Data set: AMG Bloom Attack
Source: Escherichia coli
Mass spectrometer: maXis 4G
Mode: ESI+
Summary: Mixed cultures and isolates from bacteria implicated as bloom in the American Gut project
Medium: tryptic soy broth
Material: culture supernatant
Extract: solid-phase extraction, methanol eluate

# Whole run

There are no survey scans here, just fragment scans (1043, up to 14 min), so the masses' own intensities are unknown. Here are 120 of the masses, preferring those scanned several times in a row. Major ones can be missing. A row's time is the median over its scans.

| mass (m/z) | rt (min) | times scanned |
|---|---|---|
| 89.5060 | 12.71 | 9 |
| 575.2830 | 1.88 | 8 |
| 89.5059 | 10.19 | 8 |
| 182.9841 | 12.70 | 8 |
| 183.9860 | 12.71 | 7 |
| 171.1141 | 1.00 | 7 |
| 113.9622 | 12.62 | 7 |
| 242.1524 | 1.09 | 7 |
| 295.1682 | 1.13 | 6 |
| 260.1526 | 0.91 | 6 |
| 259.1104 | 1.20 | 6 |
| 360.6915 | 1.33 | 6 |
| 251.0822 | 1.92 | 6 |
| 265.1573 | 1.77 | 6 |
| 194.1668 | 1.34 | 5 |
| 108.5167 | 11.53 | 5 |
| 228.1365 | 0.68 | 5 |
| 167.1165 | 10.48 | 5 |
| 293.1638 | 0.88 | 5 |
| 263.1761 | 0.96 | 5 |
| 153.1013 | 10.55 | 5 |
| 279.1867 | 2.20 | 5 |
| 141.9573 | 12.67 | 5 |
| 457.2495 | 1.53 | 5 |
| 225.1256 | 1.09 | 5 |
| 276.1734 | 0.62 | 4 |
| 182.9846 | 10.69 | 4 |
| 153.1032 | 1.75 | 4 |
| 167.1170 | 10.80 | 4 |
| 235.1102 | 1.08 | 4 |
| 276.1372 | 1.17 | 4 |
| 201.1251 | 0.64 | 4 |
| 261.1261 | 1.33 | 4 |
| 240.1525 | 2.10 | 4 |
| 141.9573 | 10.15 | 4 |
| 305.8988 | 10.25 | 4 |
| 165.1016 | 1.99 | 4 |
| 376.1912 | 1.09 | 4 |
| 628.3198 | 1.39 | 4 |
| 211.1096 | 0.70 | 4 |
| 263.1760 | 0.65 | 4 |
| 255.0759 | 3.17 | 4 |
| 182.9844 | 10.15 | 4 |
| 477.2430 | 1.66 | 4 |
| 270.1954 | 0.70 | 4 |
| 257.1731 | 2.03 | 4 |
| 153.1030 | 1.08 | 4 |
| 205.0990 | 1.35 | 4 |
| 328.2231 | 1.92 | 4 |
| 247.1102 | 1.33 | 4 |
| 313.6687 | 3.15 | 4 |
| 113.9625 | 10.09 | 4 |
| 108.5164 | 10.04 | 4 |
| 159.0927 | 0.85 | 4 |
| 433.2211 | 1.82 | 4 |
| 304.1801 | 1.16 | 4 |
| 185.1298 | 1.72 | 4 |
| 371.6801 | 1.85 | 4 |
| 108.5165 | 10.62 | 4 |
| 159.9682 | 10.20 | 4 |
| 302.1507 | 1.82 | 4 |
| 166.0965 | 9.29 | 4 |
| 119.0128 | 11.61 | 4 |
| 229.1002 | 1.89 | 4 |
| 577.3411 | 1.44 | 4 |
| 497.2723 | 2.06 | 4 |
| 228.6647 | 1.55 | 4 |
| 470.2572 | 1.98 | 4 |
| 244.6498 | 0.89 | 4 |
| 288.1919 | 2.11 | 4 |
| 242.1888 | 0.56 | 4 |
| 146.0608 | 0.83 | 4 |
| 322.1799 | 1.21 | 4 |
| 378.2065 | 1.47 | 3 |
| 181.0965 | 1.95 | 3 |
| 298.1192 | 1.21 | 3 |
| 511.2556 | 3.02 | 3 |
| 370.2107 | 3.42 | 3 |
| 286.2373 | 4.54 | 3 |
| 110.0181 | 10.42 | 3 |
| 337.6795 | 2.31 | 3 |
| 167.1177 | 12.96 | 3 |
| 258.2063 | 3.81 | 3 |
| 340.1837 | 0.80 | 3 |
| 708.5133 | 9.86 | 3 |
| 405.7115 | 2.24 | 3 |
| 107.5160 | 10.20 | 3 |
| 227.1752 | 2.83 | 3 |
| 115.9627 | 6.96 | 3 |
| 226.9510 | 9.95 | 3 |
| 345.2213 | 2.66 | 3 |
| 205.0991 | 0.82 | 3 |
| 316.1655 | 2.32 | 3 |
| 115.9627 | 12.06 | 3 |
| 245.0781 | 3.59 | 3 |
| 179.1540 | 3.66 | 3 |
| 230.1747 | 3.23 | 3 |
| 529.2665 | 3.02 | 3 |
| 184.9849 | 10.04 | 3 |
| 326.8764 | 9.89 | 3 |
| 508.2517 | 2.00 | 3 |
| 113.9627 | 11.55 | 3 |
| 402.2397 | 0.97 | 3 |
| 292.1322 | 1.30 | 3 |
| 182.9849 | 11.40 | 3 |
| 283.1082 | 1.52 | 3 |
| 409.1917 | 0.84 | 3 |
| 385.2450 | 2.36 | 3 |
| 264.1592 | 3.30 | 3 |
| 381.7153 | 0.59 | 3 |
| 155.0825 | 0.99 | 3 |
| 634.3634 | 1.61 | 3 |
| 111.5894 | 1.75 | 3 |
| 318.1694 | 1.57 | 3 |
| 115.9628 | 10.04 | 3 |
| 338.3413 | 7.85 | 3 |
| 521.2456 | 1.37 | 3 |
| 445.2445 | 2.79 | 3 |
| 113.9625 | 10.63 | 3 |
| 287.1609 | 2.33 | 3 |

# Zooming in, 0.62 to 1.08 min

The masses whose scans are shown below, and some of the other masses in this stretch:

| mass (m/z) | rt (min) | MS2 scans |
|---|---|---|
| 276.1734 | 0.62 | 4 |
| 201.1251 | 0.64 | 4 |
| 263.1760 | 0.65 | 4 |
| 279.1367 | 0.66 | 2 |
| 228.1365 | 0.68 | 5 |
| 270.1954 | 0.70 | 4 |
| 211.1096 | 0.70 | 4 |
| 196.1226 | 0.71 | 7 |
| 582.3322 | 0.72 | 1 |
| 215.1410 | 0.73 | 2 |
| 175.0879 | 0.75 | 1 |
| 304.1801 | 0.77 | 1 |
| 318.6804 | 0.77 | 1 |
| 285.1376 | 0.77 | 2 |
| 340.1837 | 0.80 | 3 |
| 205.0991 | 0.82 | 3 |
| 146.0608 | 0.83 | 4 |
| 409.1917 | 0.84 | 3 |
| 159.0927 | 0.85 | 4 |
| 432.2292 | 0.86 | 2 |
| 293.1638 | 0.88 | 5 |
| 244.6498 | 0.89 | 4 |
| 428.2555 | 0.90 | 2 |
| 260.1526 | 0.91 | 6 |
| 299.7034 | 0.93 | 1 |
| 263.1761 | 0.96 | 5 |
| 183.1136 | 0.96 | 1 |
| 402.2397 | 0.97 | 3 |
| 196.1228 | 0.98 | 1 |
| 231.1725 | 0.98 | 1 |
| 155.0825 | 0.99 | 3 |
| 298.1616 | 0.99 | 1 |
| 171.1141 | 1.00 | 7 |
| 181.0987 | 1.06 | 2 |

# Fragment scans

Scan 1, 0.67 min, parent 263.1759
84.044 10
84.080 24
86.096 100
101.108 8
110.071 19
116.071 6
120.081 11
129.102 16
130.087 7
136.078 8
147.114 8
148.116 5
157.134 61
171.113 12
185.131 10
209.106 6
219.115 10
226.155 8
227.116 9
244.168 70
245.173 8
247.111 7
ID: By mass alone: 157.134 C8H17N2O+, 120.081 C8H10N+, 86.096 C5H12N+, 84.080 C5H10N+, 84.044 C4H6NO+. Often a marker: 86.096 (leucine or isoleucine immonium), 84.080 (lysine or pipecolate immonium); isomers are possible. No formula scored well. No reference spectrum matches.

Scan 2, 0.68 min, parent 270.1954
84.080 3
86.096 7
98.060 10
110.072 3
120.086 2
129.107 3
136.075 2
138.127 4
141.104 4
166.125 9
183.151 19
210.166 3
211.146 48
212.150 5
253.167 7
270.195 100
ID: Precursor loses NH3 to 253.167. By mass alone: 86.096 C5H12N+, 84.080 C5H10N+. No formula scored well. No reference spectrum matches.

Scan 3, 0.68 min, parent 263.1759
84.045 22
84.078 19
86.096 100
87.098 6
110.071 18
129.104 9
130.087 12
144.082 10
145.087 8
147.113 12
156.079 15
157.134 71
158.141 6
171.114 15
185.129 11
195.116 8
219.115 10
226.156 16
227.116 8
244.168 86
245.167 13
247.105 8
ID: Precursor loses C6H6 to 185.129. By mass alone: 157.134 C8H17N2O+, 130.087 C6H12NO2+, 86.096 C5H12N+, 84.045 C4H6NO+. Often a marker: 86.096 (leucine or isoleucine immonium), 84.045 (glutamate or glutamine fragment); isomers are possible. No formula scored well. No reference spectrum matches.

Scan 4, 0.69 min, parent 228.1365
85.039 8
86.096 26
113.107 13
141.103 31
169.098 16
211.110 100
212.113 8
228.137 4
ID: Precursor loses NH3 to 211.110. Assigned ions: 141.103 C7H13N2O+, 113.107 C6H13N2+, 86.096 C5H12N+, 85.039 C3H5N2O+. Likely formula C10H17N3O3 ([M+H]+, ion C10H18N3O3+).

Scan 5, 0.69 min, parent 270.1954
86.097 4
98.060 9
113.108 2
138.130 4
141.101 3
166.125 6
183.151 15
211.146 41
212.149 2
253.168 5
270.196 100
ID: Precursor loses NH3 to 253.168. By mass alone: 113.108 C6H13N2+, 86.097 C5H12N+. No formula scored well. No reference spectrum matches.

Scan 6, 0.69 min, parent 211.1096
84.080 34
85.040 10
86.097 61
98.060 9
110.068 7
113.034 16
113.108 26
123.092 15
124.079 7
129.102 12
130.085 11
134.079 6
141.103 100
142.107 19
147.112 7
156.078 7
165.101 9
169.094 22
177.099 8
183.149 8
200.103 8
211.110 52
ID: Elutes with scan 4, and the two masses fit one molecule, C10H17N3O3, as [M+H]+ there and [M+H-NH3]+ here. From this scan alone: By mass alone: 141.103 C7H13N2O+, 123.092 C7H11N2+, 113.108 C6H13N2+, 86.097 C5H12N+, 85.040 C3H5N2O+. Often a marker: 86.097 (leucine or isoleucine immonium); isomers are possible. Tentative formulas, best first: C10H15N2O3+ 0.46. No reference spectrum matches.

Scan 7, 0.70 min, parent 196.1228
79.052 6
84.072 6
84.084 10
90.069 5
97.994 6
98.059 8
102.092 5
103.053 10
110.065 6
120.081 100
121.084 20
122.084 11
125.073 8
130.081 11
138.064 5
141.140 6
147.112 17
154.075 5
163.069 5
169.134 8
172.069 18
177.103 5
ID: No formula scored well. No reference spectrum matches.

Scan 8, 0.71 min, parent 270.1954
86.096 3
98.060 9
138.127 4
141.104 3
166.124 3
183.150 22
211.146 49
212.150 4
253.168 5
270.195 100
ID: Precursor loses NH3 to 253.168. By mass alone: 138.127 C9H16N+, 86.096 C5H12N+. No formula scored well. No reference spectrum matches.

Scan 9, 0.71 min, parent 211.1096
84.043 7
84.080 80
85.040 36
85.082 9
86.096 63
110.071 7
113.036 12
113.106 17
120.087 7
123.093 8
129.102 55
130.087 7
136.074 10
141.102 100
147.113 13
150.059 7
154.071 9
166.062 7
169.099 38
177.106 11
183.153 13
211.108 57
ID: Comes out with scan 4, and the two masses fit one molecule, C10H17N3O3, as [M+H]+ there and [M+H-NH3]+ here. The ion is then C10H15N2O3+.

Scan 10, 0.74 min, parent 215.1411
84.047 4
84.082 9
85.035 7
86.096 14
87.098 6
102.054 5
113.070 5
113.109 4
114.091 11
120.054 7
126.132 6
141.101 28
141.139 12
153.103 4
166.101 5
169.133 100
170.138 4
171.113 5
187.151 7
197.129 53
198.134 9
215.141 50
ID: Precursor loses H2O to 197.129, CH2O2 to 169.133, C2H2O3 to 141.139. Likely formula C10H18N2O3 ([M+H]+, ion C10H19N2O3+). This scan alone may not settle the call.
Structure candidates for C10H18N2O3 [M+H]+, most likely first: 0.18 CC(C)CC1NC(=O)C(C(C)O)NC1=O; 0.08 3-butan-2-yl-6-(1-hydroxyethyl)piperazine-2,5-dione, CCC(C)C1NC(=O)C(C(C)O)NC1=O (in silico); 0.03 CC(C)CC1NC(C(C)C(=O)O)NC1=O; 0.71 other

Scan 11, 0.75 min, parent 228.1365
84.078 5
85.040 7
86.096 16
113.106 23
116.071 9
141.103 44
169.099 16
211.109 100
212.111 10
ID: Precursor loses NH3 to 211.109. Fragments: 141.103 C7H13N2O+, 116.071 C5H10NO2+, 113.106 C6H13N2+, 86.096 C5H12N+, 85.040 C3H5N2O+. Likely formula C10H17N3O3 ([M+H]+, ion C10H18N3O3+).

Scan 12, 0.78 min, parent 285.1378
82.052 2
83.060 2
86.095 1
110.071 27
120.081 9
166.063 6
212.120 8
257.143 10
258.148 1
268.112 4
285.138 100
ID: Precursor loses CO to 257.143. Tentative formulas, best first: C12H21N4O2S+ 0.86; C17H18FN2O+ 0.12. If right, neutral C12H20N4O2S, [M+H]+. Assuming C12H21N4O2S+: fragment formulas: 257.143 C11H21N4OS+, 120.081 C8H10N+, 110.071 C5H8N3+. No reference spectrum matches.

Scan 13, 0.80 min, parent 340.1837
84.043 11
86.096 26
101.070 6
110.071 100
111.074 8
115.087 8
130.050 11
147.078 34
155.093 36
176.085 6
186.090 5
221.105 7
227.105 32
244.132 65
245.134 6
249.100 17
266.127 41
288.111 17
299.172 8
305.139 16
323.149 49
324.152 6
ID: By mass alone: 115.087 C5H11N2O+, 101.070 C4H9N2O+, 86.096 C5H12N+. Often a marker: 86.096 (leucine or isoleucine immonium); isomers are possible. No formula scored well. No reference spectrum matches.

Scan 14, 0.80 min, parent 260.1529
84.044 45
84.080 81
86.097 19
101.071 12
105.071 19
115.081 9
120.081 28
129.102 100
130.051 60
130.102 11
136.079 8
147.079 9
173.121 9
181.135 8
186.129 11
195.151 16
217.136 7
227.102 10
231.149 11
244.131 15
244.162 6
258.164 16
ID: By mass alone: 101.071 C4H9N2O+, 86.097 C5H12N+, 84.080 C5H10N+. Often a marker: 86.097 (leucine or isoleucine immonium), 84.080 (lysine or pipecolate immonium); isomers are possible. No formula scored well. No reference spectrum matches.

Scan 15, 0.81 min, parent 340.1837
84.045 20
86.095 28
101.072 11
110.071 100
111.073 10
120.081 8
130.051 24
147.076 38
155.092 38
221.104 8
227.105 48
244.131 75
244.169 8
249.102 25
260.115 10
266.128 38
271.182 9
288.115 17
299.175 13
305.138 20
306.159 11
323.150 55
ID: By mass alone: 101.072 C4H9N2O+, 86.095 C5H12N+, 84.045 C4H6NO+. Often a marker: 86.095 (leucine or isoleucine immonium), 84.045 (glutamate or glutamine fragment); isomers are possible. No formula scored well. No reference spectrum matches.

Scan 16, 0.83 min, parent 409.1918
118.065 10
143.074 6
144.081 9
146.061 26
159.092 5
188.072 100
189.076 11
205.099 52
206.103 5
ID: Fragment formulas: 205.099 C16H13+, 146.061 C9H8NO+, 144.081 C10H10N+, 118.065 C8H8N+. Ion formula C22H25N4O4+; adduct and structure open.

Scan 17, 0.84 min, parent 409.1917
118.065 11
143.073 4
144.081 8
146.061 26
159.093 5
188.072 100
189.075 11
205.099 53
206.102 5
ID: Peaks explained: 205.099 C16H13+, 146.061 C9H8NO+, 144.081 C10H10N+, 118.065 C8H8N+. Ion formula C22H25N4O4+; adduct and structure open.

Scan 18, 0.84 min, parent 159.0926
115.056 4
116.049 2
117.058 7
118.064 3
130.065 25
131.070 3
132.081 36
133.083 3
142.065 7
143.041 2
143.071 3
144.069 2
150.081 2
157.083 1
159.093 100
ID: Precursor loses NH3 to 142.065, HCN to 132.081. Tentative formulas, best first: C10H11N2+ 0.91. If right, neutral C10H10N2, [M+H]+. Assuming C10H11N2+: assigned product ions: 142.065 C10H8N+, 132.081 C9H10N+, 130.065 C9H8N+. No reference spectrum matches.

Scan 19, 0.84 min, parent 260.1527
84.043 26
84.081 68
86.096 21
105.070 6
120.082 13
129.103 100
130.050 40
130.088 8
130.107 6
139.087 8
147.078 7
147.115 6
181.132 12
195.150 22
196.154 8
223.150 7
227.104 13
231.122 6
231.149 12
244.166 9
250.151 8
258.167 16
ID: Ion formula probably C13H18N5O+. This spectrum alone may not be enough to confirm it.
Structure candidates for C13H17N5O [M+H]+, most likely first: 0.31 1,N6-Hydroxy-epoxyoctenal-adenine, CCCCCC(O)c1cnc2c3[nH]cnc3ncn12; 0.69 other

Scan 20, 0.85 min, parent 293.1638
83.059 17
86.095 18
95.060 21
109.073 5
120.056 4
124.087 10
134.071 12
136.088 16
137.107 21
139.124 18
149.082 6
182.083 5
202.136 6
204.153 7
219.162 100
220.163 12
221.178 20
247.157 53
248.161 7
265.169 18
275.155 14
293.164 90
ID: Precursor loses CO to 265.169, CH2O2 to 247.157, C2H2O3 to 219.162. Tentative formulas, best first: C11H25N4O3S+ 0.54. If right, neutral C11H24N4O3S, [M+H]+. Assuming C11H25N4O3S+: peaks explained: 247.157 C10H23N4OS+, 219.162 C9H23N4S+, 137.107 C8H13N2+, 95.060 C5H7N2+. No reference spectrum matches.

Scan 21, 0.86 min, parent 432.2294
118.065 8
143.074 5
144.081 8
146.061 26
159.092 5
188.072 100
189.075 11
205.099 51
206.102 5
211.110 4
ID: Fragment formulas: 205.099 C16H13+, 146.061 C9H8NO+, 144.081 C10H10N+. Ion formula C21H30N5O5+; adduct and structure open.

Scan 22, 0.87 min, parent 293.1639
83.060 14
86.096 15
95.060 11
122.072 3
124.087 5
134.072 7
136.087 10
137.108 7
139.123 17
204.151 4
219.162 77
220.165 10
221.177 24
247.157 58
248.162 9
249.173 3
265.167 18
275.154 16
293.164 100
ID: Precursor loses CO to 265.167, CH2O2 to 247.157, C2H2O3 to 219.162. Tentative formulas, best first: C11H25N4O3S+ 0.55. If right, neutral C11H24N4O3S, [M+H]+. Assuming C11H25N4O3S+: peaks explained: 247.157 C10H23N4OS+, 221.177 C9H25N4S+, 219.162 C9H23N4S+. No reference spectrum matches.

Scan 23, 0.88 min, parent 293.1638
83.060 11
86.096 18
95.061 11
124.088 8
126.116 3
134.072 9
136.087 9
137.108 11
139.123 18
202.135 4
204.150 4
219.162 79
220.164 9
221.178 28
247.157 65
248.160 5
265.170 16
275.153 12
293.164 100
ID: Precursor loses H2O to 275.153, CH2O2 to 247.157, C2H2O3 to 219.162. Tentative formulas, best first: C11H25N4O3S+ 0.54. If right, neutral C11H24N4O3S, [M+H]+. Assuming C11H25N4O3S+: fragments: 247.157 C10H23N4OS+, 221.178 C9H25N4S+, 219.162 C9H23N4S+, 86.096 C5H12N+. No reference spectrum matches.

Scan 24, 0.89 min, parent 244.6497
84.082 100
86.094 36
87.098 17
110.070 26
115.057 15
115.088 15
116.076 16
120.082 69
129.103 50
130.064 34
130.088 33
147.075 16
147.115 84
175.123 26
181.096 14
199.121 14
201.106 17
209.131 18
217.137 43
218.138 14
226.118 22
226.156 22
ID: No formula scored well. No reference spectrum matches.

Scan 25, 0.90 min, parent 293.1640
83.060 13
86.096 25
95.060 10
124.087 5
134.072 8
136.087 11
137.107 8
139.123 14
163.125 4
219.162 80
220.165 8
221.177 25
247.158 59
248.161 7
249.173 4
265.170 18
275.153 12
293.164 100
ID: Precursor loses H2O to 275.153, CH2O2 to 247.158, C2H2O3 to 219.162. Tentative formulas, best first: C11H25N4O3S+ 0.55. If right, neutral C11H24N4O3S, [M+H]+. Assuming C11H25N4O3S+: fragment formulas: 247.158 C10H23N4OS+, 219.162 C9H23N4S+. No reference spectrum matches.

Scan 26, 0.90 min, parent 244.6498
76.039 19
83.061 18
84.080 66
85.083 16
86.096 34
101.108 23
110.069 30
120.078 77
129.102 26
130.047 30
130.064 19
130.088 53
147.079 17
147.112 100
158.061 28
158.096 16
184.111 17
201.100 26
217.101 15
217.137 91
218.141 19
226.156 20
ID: No formula scored well. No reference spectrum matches.

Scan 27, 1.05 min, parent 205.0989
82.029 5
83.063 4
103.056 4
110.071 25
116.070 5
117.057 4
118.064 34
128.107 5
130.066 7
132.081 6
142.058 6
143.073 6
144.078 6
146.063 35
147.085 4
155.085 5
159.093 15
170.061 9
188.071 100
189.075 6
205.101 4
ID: Precursor loses NH3 to 188.071, CH2O2 to 159.093. [M+H]+ of C11H12N2O2; best candidate, uncertain: Tryptophan, NC(Cc1c[nH]c2ccccc12)C(=O)O. This scan alone may not settle the call.
Structure candidates for C11H12N2O2 [M+H]+, most likely first: 0.68 Tryptophan, NC(Cc1c[nH]c2ccccc12)C(=O)O; 0.32 other

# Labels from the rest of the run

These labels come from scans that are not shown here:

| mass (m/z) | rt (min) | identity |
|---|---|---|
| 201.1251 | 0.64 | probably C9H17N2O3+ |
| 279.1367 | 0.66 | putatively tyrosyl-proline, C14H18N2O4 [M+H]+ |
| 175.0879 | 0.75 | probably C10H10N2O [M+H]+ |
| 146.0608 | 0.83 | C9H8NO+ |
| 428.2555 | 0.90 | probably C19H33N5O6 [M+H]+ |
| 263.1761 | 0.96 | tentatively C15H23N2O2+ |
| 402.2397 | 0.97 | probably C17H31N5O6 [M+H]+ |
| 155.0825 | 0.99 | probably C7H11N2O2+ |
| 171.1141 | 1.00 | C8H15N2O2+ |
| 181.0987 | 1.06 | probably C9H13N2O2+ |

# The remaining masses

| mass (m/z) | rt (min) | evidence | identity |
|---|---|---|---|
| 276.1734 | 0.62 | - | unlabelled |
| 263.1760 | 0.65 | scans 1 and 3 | unlabelled |
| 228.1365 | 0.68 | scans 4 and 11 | probably C10H17N3O3 [M+H]+ |
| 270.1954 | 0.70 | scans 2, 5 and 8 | unlabelled |
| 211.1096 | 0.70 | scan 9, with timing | probably [M+H-NH3]+ of the molecule that gives 228.1365 (C10H17N3O3) |
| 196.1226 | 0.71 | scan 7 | unlabelled |
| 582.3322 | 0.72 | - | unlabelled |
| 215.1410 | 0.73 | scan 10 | probably C10H18N2O3 [M+H]+ |
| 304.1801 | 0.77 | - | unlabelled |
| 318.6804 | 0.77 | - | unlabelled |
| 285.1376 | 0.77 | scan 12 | unlabelled |
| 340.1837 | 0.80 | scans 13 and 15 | unlabelled |
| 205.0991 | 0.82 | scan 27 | tentatively Tryptophan, C11H12N2O2 [M+H]+ |
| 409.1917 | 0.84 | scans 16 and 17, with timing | probably [2M+H]+ of the molecule that gives 205.0991 (tentatively Tryptophan) |
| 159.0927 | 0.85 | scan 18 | unlabelled |
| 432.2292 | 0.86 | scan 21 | probably C21H30N5O5+ |
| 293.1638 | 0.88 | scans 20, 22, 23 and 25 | unlabelled |
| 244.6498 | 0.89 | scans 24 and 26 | unlabelled |
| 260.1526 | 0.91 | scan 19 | tentatively C13H18N5O+ |
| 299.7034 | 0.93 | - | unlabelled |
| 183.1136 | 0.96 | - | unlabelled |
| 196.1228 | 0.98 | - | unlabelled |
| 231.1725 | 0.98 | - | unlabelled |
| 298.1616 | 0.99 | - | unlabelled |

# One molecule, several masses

- At 0.68 min, 2 masses probably come from one molecule, C10H17N3O3: 228.1365 [M+H]+ and 211.1096 [M+H-NH3]+.
- At 0.82 min, 2 masses probably come from one molecule, tentatively Tryptophan (C11H12N2O2): 205.0991 [M+H]+ and 409.1917 [2M+H]+.